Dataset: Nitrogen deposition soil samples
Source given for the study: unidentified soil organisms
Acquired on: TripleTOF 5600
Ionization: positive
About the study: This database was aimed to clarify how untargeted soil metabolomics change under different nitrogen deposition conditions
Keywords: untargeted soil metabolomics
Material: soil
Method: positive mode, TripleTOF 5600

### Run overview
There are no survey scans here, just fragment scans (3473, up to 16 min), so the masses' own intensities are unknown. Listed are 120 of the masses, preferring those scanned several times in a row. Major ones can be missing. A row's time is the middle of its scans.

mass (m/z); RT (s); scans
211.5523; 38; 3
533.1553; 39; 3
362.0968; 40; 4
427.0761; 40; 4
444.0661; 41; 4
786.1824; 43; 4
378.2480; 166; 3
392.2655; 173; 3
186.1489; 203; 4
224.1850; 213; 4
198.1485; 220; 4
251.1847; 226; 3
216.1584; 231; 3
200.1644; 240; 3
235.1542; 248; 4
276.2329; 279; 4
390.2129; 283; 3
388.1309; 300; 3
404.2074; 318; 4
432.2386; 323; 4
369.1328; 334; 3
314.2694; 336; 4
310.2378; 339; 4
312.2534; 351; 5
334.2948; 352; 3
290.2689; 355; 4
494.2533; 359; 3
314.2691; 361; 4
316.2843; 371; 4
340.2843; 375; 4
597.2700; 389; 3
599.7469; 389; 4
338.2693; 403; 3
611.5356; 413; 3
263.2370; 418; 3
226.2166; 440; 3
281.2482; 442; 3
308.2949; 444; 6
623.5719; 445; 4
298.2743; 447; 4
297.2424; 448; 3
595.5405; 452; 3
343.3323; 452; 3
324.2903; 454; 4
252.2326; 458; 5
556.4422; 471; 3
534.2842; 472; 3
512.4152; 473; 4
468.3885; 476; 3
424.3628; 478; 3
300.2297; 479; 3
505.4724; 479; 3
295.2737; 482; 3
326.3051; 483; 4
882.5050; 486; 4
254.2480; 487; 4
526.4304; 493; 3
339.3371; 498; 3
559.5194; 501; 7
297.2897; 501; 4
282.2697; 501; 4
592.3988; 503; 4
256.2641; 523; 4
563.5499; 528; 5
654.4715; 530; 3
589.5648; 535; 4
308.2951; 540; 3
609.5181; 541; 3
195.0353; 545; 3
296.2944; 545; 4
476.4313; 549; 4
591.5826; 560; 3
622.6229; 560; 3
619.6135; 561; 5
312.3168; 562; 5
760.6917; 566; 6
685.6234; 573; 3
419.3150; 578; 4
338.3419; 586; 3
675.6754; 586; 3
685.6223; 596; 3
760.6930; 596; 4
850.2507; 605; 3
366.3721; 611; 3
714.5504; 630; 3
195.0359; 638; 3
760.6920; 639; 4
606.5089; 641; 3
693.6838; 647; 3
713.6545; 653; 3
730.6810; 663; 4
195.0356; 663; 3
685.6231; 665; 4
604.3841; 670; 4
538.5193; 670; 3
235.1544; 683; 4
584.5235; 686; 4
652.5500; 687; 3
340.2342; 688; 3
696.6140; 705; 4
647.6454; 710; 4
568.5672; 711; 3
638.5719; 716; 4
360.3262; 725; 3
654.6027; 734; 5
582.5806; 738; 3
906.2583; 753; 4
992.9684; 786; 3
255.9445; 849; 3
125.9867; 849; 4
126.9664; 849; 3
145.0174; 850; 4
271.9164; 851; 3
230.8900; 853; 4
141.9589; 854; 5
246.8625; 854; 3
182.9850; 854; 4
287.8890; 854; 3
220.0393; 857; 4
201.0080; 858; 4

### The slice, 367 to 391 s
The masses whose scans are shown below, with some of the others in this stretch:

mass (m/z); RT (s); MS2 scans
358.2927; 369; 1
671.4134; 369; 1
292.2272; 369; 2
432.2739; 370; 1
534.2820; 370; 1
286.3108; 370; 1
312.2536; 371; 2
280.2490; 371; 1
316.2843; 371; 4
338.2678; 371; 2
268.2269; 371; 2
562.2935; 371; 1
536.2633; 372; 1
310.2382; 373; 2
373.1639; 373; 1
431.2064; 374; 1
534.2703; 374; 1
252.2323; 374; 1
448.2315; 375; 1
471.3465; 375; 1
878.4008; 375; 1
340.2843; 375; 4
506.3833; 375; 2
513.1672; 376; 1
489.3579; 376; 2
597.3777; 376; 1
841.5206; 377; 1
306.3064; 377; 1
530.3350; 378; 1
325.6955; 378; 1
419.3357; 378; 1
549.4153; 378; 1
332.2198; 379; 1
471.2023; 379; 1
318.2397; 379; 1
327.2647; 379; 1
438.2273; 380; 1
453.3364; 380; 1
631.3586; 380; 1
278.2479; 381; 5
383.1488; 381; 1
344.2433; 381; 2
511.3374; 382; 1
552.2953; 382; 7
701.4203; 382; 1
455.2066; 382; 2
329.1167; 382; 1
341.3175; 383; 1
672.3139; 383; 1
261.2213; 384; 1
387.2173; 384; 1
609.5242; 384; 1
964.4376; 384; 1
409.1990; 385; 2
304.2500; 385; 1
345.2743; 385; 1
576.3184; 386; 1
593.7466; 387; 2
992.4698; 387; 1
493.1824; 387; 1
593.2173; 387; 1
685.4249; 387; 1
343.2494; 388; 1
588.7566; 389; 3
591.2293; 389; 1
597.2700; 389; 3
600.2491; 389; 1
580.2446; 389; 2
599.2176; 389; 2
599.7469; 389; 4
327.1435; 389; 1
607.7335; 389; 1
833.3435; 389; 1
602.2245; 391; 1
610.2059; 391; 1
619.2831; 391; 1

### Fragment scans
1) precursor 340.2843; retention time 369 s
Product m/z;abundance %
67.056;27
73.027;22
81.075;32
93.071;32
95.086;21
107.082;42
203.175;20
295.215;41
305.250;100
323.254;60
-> Composition C20H38NO3+; not identified further.

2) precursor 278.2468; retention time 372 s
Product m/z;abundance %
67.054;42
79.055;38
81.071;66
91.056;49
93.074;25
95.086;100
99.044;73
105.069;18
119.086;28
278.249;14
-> Composition C18H32NO+; not identified further. This scan alone may not settle the call.

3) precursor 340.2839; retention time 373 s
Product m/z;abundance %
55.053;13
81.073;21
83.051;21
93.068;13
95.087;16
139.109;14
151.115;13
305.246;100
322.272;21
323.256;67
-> Composition C20H38NO3+; not identified further. This scan alone may not settle the call.

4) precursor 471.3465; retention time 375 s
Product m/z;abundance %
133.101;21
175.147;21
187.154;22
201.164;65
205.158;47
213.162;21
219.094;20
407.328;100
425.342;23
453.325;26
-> Composition C30H47O4+; not identified further. This scan alone may not settle the call.

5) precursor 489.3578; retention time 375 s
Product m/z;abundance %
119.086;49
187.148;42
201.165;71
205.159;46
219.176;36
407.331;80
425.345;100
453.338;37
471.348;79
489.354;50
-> Ion C30H49O5+, likely [M+H]+ of C30H48O5; structure open. Estimated probability 0.96. Likely class: Prenol lipids.
Annotated peaks: 119.086 C9H11+ | 187.148 C14H19+ | 201.165 C15H21+ | 205.159 C14H21O+ | 219.176 C15H23O+ | 407.331 C29H43O+ | 453.338 C30H45O3+ loss of 2 H2O | 471.348 C30H47O4+ loss of H2O | 489.354 precursor

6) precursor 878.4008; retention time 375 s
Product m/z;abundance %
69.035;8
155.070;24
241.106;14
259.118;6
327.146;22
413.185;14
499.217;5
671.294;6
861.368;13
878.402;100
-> Best ion formula, uncertain: C40H64NO20+. Estimated probability 0.58.
Annotated peaks: 155.070 C8H11O3+ | 241.106 C12H17O5+ | 259.118 C12H19O6+ | 327.146 C16H23O7+ | 413.185 C23H27NO6+• | 499.217 C24H35O11+ | 878.402 precursor

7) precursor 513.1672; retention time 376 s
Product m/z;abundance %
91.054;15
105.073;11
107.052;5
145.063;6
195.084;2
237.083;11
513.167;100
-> Composition C29H30KO6+; not identified further. This ion alone may not settle the call.

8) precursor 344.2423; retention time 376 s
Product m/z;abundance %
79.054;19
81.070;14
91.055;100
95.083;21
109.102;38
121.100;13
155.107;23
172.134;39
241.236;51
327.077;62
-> Best ion formula, uncertain: C18H34NO5+. Estimated probability 0.63.
Annotated peaks: 79.054 C6H7+ | 81.070 C6H9+ | 91.055 C7H7+ | 109.102 C8H13+ | 121.100 C9H13+ | 155.107 C9H15O2+ loss of C9H19NO3 | 172.134 C9H18NO2+ loss of C9H16O3

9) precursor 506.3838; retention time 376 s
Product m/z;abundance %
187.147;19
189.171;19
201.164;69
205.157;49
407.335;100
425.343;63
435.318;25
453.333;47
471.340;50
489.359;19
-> Comes out with scan 5, and the two masses fit one molecule, C30H48O5, as [M+H]+ there and [M+NH4]+ here. That would make the ion C30H52NO5+.

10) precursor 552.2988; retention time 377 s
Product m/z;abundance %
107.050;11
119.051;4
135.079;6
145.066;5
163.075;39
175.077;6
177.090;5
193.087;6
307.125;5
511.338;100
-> Best ion formula, uncertain: C32H42NO7+. This scan alone may not settle the call.

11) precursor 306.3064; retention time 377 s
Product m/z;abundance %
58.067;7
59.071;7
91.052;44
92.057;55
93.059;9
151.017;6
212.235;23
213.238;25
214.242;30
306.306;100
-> Best ion formula, uncertain: C21H38N+. What was isolated is the M+2 isotope of that ion.

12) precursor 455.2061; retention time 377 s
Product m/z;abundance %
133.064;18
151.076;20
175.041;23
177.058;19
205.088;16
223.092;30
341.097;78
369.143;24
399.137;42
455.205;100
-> Composition C26H31O7+; not identified further. This scan alone may not settle the call. Some main peaks are unassigned, so the spectrum may be mixed.

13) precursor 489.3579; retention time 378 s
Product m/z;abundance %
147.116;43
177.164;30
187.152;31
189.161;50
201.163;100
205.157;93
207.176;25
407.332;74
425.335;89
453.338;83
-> Composition C30H49O5+; not identified further. This scan alone may not settle the call.

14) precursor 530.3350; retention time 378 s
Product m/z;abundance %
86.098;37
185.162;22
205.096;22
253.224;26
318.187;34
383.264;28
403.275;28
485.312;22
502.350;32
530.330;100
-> Losses from the precursor: CH3NO to 485.312. No formula scored well. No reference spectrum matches.

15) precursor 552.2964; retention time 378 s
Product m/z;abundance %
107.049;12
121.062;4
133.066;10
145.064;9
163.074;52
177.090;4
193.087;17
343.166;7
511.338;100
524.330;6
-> Best ion formula, uncertain: C32H42NO7+. This scan alone may not settle the call. Some main peaks are unassigned, so the spectrum may be mixed.

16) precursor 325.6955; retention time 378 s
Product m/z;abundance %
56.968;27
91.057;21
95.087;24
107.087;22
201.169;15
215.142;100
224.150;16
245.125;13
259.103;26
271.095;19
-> No formula scored well. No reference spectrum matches.

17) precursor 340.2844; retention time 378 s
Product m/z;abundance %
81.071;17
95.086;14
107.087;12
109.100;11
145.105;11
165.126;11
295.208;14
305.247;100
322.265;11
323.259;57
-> Ion C20H38NO3+, likely [M+NH4]+ of C20H34O3; structure open. This scan alone may not settle the call. Estimated probability 0.89.
Possible structures for C20H34O3 [M+NH4]+ (probability): 9% 9-(5-heptylfuran-2-yl)nonanoic acid, CCCCCCCc1ccc(CCCCCCCCC(=O)O)o1 | 6% 9-(5-hexyl-3-methylfuran-2-yl)nonanoic acid, CCCCCCc1cc(C)c(CCCCCCCCC(=O)O)o1 | 85% something else
Annotated peaks: 95.086 C7H11+ | 305.247 C20H33O2+ loss of H2O + NH3 | 323.259 C20H35O3+ loss of NH3

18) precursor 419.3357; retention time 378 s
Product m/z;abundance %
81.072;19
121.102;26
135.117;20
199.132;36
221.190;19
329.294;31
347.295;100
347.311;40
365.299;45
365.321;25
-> Best ion formula, uncertain: C23H47O6+. This scan alone may not settle the call.

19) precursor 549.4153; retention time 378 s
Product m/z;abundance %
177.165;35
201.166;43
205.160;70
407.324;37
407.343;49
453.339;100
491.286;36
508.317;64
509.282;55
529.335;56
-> Best ion formula, uncertain: C33H57O6+. Some main peaks are unassigned, so the spectrum may be mixed.

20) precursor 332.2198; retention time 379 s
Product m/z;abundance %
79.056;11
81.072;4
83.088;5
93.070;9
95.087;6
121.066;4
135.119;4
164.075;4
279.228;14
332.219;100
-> Composition C18H31NNaO3+; not identified further. This ion alone may not settle the call.

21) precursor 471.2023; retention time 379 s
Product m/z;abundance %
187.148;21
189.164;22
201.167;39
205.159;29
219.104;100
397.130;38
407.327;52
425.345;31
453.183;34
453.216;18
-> Best ion formula, uncertain: C26H31O8+.

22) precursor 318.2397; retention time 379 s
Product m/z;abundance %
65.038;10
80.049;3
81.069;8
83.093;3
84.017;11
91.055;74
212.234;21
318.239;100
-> Best ion formula, uncertain: C18H33NNaO2+. This ion alone may not settle the call. Estimated probability 0.87.
Annotated peaks: 65.038 C5H5+ | 91.055 C7H7+ | 318.239 precursor

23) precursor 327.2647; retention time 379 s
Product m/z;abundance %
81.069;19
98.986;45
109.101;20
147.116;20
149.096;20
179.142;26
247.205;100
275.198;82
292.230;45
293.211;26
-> Best ion formula, uncertain: C18H35N2O3+. The call may need more than this one scan.

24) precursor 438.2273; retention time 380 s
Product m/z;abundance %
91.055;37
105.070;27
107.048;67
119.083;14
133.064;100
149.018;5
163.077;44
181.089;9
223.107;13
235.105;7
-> Best ion formula, uncertain: C26H32NO5+. This scan alone may not settle the call.

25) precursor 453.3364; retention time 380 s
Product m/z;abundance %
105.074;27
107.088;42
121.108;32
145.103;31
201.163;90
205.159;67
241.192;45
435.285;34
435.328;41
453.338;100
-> Appears at about the same time as scan 5, and the two masses fit one molecule, C30H48O5, as [M+H]+ there and [M+H-2H2O]+ here. That would make the ion C30H45O3+.

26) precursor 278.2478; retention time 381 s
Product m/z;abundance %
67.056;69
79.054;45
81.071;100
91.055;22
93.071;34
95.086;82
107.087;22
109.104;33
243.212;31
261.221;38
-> Composition C18H32NO+; not identified further. Estimated probability 0.98. Likely class: Fatty Acyls.
Annotated peaks: 79.054 C6H7+ loss of C12H25NO | 91.055 C7H7+ loss of C11H25NO | 95.086 C7H11+ loss of C11H21NO | 243.212 C18H27+ loss of H2O + NH3 | 261.221 C18H29O+ loss of NH3

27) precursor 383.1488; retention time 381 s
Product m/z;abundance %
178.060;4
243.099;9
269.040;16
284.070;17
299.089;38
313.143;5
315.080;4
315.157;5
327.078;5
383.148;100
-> Ion C22H23O6+, likely [M+H]+ of C22H22O6; structure open. This scan alone may not settle the call. Estimated probability 0.75.
Annotated peaks: 284.070 C16H12O5+• | 299.089 C17H15O5+ loss of C5H8O | 313.143 C19H21O4+ loss of C3H2O2 | 383.148 precursor

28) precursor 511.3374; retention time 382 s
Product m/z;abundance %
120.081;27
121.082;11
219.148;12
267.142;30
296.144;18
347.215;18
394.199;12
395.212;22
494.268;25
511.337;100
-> By mass alone: 120.081 C8H10N+. Possible markers: 120.081 (phenylalanine immonium). No formula scored well. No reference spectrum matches.

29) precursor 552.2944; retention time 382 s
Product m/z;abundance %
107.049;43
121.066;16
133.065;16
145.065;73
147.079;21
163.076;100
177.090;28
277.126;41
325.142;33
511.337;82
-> Ion C32H42NO7+, likely [M+NH4]+ of C32H38O7; structure open. Estimated probability 0.72.
Annotated peaks: 107.049 C7H7O+ | 133.065 C9H9O+ | 145.065 C10H9O+ | 163.076 C10H11O2+ | 177.090 C11H13O2+ | 325.142 C20H21O4+

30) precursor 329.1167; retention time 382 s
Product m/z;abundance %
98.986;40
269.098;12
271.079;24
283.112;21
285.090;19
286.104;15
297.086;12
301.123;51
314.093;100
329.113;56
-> Losses from the precursor: CO to 301.123, CH2O2 to 283.112. No formula scored well. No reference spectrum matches.

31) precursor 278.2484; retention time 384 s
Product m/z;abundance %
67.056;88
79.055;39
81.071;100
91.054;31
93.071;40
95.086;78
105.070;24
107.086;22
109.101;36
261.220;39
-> Composition C18H32NO+; not identified further. Estimated probability 0.98. Likely class: Fatty Acyls.
Annotated peaks: 91.054 C7H7+ loss of C11H25NO | 93.071 C7H9+ loss of C11H23NO | 95.086 C7H11+ loss of C11H21NO | 105.070 C8H9+ loss of C10H23NO | 107.086 C8H11+ loss of C10H21NO | 109.101 C8H13+ loss of C10H19NO | 261.220 C18H29O+ loss of NH3

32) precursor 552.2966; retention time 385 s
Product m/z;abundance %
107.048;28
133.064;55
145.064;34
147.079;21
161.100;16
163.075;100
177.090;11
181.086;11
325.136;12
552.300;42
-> Best ion formula, uncertain: C32H42NO7+. Estimated probability 0.80.
Annotated peaks: 133.064 C9H9O+ | 145.064 C10H9O+ | 163.075 C10H11O2+ | 177.090 C11H13O2+ | 181.086 C10H13O3+ | 552.300 precursor

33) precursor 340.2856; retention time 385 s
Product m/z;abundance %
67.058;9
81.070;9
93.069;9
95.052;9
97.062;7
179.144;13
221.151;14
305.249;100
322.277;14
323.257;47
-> Ion C20H38NO3+, likely [M+NH4]+ of C20H34O3; structure open. This scan alone may not settle the call. Estimated probability 0.90.
Possible structures for C20H34O3 [M+NH4]+ (probability): 9% 9-(5-heptylfuran-2-yl)nonanoic acid, CCCCCCCc1ccc(CCCCCCCCC(=O)O)o1 | 6% 9-(5-hexyl-3-methylfuran-2-yl)nonanoic acid, CCCCCCc1cc(C)c(CCCCCCCCC(=O)O)o1 | 85% something else
Annotated peaks: 81.070 C6H9+ | 93.069 C7H9+ | 179.144 C12H19O+ loss of C8H19NO2 | 305.249 C20H33O2+ loss of H2O + NH3 | 323.257 C20H35O3+ loss of NH3

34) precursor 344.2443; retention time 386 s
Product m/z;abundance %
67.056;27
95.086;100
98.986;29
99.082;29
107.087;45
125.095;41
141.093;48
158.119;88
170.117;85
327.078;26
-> Best ion formula, uncertain: C18H34NO5+. This scan alone may not settle the call. Some main peaks are unassigned, so the spectrum may be mixed.

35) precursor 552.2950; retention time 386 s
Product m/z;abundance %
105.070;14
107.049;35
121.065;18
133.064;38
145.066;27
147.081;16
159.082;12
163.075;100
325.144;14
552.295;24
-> Best ion formula, uncertain: C32H42NO7+. Estimated probability 0.80.
Annotated peaks: 105.070 C8H9+ | 107.049 C7H7O+ | 121.065 C8H9O+ | 133.064 C9H9O+ | 145.066 C10H9O+ | 147.081 C10H11O+ | 163.075 C10H11O2+ | 325.144 C20H21O4+ | 552.295 precursor

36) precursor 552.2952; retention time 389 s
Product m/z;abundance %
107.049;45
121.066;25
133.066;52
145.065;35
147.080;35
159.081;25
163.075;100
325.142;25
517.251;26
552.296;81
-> Best ion formula, uncertain: C32H42NO7+. Estimated probability 0.80.
Annotated peaks: 107.049 C7H7O+ | 121.066 C8H9O+ | 133.066 C9H9O+ | 145.065 C10H9O+ | 147.080 C10H11O+ | 159.081 C11H11O+ | 163.075 C10H11O2+ | 325.142 C20H21O4+ | 552.296 precursor

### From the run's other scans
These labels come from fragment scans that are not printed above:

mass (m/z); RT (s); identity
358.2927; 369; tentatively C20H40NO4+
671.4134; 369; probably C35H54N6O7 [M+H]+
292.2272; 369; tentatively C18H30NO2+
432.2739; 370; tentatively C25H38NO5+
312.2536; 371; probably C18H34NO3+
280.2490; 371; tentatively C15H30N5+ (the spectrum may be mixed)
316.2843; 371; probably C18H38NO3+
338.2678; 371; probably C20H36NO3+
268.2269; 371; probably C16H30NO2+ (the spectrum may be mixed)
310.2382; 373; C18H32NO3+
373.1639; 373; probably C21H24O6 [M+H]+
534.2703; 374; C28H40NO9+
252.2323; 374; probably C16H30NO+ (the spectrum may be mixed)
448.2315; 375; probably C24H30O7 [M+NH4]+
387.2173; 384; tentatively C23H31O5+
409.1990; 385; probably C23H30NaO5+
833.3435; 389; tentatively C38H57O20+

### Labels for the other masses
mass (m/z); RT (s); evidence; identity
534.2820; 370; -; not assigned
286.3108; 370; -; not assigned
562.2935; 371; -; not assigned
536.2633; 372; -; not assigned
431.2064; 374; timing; probably [M+H]+ of the molecule that gives 448.2315 (C24H30O7)
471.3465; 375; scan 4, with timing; probably [M+H-H2O]+ of the molecule that gives 489.3579 (C30H48O5)
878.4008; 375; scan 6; tentatively C40H64NO20+
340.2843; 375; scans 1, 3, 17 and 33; probably C20H34O3 [M+NH4]+
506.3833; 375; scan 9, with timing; probably [M+NH4]+ of the molecule that gives 489.3579 (C30H48O5)
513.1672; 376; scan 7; probably C29H30KO6+
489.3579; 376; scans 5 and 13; probably C30H48O5 [M+H]+
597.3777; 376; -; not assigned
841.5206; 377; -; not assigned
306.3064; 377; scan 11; perhaps an isotope peak of C21H38N+
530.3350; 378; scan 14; not assigned
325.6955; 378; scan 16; not assigned
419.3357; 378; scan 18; tentatively C23H47O6+
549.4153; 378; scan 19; tentatively C33H57O6+ (the spectrum may be mixed)
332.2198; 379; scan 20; probably C18H31NNaO3+
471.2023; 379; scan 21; tentatively C26H31O8+
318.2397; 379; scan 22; tentatively C18H33NNaO2+
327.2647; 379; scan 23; tentatively C18H35N2O3+
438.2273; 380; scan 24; tentatively C26H32NO5+
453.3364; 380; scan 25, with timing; probably [M+H-2H2O]+ of the molecule that gives 489.3579 (C30H48O5)
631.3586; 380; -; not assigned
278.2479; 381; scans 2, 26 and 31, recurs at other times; probably C18H32NO+ (perhaps background, or a peak's tail)
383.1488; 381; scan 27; probably C22H22O6 [M+H]+
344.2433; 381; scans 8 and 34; tentatively C18H34NO5+
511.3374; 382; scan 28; not assigned
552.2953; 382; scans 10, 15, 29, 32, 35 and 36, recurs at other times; probably C32H38O7 [M+NH4]+ (perhaps background, or a peak's tail)
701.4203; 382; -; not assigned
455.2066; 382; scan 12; probably C26H31O7+ (the spectrum may be mixed)
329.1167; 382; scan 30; not assigned
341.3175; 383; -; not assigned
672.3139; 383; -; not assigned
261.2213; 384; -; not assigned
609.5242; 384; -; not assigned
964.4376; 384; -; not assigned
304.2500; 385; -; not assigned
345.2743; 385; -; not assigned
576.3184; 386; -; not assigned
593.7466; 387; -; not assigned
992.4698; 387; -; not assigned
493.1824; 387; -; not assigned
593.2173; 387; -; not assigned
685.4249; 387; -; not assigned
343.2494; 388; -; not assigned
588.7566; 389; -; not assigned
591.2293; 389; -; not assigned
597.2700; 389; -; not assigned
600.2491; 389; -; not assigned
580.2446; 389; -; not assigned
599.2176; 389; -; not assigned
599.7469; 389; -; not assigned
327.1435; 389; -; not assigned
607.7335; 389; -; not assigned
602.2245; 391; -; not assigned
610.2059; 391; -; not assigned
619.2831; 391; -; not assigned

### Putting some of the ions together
- At 375 s, 2 masses probably come from one molecule, C24H30O7: 448.2315 [M+NH4]+ and 431.2064 [M+H]+.
- At 376 s, 4 masses probably come from one molecule, C30H48O5: 489.3579 [M+H]+, 506.3833 [M+NH4]+, 471.3465 [M+H-H2O]+ and 453.3364 [M+H-2H2O]+.